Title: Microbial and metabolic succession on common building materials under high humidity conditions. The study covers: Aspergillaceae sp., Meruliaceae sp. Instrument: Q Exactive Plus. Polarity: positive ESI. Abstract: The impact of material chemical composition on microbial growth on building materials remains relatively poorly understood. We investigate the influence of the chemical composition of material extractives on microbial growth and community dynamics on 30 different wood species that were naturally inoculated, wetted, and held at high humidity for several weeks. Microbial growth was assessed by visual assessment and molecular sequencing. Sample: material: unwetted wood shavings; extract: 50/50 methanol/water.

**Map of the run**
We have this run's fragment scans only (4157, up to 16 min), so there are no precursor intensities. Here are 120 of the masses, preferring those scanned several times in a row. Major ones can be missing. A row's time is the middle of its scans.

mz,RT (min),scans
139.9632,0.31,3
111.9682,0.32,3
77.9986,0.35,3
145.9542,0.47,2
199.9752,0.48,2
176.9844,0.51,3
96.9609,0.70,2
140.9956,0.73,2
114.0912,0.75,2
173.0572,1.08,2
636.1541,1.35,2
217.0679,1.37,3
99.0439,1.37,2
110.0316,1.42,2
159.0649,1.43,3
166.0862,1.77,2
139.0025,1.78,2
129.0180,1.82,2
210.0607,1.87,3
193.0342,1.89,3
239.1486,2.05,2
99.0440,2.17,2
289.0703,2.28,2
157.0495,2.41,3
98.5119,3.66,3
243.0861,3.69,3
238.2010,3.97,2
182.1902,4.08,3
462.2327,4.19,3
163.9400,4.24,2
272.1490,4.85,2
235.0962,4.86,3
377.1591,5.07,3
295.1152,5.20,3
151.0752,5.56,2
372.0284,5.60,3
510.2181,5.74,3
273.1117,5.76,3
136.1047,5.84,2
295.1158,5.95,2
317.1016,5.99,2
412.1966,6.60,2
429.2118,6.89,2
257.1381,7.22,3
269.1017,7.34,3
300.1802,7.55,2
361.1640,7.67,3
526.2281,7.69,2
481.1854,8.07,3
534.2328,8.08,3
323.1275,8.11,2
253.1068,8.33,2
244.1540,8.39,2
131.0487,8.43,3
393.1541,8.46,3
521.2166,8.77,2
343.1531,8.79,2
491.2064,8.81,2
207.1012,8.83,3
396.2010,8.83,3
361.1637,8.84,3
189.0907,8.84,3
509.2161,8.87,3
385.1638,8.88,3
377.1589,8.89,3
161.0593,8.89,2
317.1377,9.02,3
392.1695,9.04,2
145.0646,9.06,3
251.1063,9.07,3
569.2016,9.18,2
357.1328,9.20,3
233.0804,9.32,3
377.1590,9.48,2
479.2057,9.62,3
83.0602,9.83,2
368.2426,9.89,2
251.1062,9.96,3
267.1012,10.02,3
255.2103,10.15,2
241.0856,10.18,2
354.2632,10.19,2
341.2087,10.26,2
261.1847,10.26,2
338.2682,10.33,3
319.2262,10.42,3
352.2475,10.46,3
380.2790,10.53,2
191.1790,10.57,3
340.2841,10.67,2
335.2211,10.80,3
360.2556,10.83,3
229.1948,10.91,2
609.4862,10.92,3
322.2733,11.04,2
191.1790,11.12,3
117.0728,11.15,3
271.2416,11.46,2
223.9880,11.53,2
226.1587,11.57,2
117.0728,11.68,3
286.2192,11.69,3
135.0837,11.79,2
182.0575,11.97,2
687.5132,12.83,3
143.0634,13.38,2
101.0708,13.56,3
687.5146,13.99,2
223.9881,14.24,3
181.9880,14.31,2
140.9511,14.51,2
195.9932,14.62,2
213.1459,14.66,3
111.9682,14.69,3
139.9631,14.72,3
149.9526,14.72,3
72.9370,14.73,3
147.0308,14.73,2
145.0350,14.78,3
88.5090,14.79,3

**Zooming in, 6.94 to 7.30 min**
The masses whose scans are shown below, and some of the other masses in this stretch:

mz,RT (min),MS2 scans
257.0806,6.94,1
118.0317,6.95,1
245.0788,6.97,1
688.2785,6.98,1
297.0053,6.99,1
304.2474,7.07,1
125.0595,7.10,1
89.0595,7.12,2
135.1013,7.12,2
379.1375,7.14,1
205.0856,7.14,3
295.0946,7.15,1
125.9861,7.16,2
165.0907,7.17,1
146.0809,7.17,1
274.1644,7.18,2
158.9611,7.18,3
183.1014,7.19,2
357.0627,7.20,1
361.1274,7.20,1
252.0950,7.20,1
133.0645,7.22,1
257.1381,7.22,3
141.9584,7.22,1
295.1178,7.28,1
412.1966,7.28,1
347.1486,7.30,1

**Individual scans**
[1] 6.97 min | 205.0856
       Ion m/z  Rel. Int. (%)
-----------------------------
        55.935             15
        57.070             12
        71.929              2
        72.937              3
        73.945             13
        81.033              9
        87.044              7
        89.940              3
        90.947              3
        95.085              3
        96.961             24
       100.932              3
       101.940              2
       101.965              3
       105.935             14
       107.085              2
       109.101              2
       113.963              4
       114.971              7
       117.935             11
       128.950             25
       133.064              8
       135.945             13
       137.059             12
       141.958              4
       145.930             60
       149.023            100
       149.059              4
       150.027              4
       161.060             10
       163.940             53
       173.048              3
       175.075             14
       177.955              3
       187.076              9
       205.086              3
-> Ion formula probably C12H13O3+. Much of the strong signal is not assigned to this ion.

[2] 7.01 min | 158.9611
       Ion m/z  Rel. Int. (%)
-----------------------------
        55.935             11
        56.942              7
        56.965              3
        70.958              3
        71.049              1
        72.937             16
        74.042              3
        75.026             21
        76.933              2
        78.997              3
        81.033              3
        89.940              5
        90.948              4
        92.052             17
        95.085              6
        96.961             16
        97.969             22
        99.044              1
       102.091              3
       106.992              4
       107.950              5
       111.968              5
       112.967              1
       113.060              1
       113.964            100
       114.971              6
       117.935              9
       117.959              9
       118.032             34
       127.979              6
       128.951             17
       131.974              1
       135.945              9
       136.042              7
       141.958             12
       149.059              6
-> Reads as inorganic or metal-containing ion.

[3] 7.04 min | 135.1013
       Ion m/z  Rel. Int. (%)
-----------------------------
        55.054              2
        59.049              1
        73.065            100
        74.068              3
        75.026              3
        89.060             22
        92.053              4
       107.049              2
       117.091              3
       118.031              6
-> [M+H]+ of C6H14O3, probably 2-(2-Ethoxyethoxy)ethanol, CCOCCOCCO. Likely class: Organooxygen compounds.
Possible structures for C6H14O3 [M+H]+ (probability):
  2-(2-Ethoxyethoxy)ethanol, CCOCCOCCO, p=0.80
  none of these, p=0.20
Assigned peaks:
  73.065 C4H9O+ (loss of C2H6O2)
  89.060 C4H9O2+ (loss of C2H6O)

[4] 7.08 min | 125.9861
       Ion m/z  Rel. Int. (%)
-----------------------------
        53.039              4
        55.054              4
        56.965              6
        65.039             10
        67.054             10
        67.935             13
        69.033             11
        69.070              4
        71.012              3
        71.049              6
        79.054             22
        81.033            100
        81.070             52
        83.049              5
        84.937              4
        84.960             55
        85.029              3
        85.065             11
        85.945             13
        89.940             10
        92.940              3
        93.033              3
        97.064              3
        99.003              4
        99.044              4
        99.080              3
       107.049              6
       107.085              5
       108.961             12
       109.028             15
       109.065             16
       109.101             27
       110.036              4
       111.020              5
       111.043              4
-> No annotation.

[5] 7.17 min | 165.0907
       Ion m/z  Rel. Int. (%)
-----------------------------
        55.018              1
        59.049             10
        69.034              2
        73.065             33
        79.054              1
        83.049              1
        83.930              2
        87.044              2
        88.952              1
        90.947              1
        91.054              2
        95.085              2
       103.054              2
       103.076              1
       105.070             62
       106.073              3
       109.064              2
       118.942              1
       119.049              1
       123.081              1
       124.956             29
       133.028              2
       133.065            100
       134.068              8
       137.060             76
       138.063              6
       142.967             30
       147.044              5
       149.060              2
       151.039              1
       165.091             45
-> Composition C10H13O2+; not identified further.
Assigned peaks:
  59.049 C3H7O+
  73.065 C4H9O+ (loss of C6H4O)
  105.070 C8H9+ (loss of C2H4O2)
  133.065 C9H9O+ (loss of CH4O)
  137.060 C8H9O2+ (loss of C2H4)
  165.091 C10H13O2+ precursor

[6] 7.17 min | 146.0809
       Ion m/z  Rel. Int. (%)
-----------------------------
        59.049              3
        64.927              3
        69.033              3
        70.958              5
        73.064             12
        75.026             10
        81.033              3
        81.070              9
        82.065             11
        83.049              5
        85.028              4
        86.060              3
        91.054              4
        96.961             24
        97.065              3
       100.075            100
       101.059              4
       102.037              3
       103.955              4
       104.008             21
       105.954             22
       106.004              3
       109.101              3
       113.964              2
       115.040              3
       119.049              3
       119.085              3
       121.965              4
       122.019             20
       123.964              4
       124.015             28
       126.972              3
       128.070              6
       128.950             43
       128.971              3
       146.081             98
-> Likely formula C6H11NO3 ([M+H]+, ion C6H12NO3+).

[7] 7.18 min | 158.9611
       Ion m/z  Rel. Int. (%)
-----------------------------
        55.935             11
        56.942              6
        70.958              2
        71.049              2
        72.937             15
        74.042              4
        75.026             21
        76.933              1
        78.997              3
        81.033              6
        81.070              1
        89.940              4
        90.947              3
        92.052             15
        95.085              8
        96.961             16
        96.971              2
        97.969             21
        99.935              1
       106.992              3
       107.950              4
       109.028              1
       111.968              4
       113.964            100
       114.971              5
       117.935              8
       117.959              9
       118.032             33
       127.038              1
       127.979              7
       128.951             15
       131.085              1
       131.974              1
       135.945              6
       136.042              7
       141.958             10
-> Reads as inorganic or metal-containing ion.

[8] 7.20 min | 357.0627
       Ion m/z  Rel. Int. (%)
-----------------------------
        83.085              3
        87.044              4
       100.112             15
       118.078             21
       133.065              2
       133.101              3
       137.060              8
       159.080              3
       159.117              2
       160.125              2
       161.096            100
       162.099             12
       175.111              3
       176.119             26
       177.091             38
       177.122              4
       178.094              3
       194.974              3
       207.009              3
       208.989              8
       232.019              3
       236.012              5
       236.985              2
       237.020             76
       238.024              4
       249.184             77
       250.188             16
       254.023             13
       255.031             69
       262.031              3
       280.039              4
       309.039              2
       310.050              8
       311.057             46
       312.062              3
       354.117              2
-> Neutral losses: CH2O2 to 311.057. Low-mass fragments fit 137.060 C8H9O2+, 100.112 C6H14N+.

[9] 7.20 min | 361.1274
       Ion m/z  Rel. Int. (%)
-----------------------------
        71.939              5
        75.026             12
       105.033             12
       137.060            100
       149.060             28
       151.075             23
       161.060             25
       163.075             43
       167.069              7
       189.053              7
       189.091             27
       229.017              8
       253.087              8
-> Likely formula C19H20O7 ([M+H]+, ion C19H21O7+).
Assigned peaks:
  105.033 C7H5O+
  137.060 C8H9O2+
  149.060 C9H9O2+
  151.075 C9H11O2+
  161.060 C10H9O2+
  163.075 C10H11O2+
  189.091 C12H13O2+

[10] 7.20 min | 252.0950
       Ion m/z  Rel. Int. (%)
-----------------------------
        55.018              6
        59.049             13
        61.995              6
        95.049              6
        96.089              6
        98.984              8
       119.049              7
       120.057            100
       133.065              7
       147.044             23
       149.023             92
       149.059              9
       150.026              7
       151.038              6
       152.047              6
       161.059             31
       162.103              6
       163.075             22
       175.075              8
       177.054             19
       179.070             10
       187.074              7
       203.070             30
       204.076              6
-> Low-mass fragments fit 95.049 C6H7O+, 59.049 C3H7O+, 55.018 C3H3O+.

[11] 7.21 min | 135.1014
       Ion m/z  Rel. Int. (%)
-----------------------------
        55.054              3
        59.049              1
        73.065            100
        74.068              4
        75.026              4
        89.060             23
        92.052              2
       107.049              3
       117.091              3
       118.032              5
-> [M+H]+ of C6H14O3, probably 2-(2-Ethoxyethoxy)ethanol, CCOCCOCCO. Likely class: Organooxygen compounds.
Possible structures for C6H14O3 [M+H]+ (probability):
  2-(2-Ethoxyethoxy)ethanol, CCOCCOCCO, p=0.80
  none of these, p=0.20
Assigned peaks:
  73.065 C4H9O+ (loss of C2H6O2)
  89.060 C4H9O2+ (loss of C2H6O)

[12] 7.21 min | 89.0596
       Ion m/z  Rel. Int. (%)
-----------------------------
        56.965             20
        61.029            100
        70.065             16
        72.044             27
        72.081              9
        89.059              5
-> Neutral losses: C2H4 to 61.029. Low-mass fragments fit 61.029 C2H5O2+.

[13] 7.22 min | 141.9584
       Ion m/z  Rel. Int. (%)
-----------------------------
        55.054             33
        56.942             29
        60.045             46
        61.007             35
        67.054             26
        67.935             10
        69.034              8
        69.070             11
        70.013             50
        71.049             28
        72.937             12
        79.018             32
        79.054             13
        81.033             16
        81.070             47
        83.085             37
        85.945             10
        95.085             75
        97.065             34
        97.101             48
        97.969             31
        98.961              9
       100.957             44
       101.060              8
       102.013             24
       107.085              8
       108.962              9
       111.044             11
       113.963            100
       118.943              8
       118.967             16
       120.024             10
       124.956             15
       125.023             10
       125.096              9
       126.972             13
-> Reads as iron adduct ion (FeC3H4NO2+).

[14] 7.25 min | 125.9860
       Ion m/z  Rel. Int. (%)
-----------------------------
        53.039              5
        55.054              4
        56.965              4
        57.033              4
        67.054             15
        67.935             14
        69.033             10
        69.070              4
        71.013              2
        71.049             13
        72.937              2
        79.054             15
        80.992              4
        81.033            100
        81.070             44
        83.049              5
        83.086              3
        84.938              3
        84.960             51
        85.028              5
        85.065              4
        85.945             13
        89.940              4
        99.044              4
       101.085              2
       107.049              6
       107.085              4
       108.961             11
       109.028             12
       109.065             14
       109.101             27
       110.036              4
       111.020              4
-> Unknown.

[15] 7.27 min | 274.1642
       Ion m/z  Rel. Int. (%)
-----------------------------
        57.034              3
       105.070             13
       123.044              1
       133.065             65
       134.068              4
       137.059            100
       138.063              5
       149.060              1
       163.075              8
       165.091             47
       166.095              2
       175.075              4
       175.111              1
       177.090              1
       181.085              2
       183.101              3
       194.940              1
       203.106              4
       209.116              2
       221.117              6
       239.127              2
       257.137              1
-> Composition C13H24NO5+; not identified further.
Assigned peaks:
  105.070 C8H9+
  133.065 C9H9O+
  137.059 C8H9O2+
  163.075 C10H11O2+
  165.091 C10H13O2+
  175.075 C11H11O2+
  203.106 C13H15O2+
  221.117 C13H17O3+ (loss of 2 H2O + NH3)

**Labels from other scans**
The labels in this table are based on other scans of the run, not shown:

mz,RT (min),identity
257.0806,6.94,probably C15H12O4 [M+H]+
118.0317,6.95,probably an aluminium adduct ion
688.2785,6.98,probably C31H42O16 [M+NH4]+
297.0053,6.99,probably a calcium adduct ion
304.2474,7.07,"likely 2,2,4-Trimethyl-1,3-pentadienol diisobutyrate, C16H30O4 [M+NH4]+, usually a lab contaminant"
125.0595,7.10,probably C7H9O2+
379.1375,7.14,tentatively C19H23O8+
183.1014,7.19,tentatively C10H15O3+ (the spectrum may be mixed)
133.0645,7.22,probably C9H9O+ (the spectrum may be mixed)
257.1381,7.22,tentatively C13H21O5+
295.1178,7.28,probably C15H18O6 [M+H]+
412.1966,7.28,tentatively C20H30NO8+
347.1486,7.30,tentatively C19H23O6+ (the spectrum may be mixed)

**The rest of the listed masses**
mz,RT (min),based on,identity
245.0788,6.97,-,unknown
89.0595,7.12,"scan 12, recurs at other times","unknown (perhaps background, or a peak's tail)"
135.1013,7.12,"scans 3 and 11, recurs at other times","likely 2-(2-Ethoxyethoxy)ethanol, C6H14O3 [M+H]+, usually a lab contaminant (perhaps background, or a peak's tail)"
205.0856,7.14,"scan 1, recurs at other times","tentatively C12H13O3+ (the spectrum may be mixed) (perhaps background, or a peak's tail)"
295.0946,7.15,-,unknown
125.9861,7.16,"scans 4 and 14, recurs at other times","unknown (perhaps background, or a peak's tail)"
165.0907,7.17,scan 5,C10H13O2+
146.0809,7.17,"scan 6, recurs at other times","probably C6H11NO3 [M+H]+ (perhaps background, or a peak's tail)"
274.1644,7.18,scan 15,C13H24NO5+
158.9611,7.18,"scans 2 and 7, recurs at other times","probably an inorganic or metal-containing ion (perhaps background, or a peak's tail)"
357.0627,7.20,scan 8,unknown
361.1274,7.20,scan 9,probably C19H20O7 [M+H]+
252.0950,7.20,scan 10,unknown
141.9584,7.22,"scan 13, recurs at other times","probably an iron adduct ion (perhaps background, or a peak's tail)"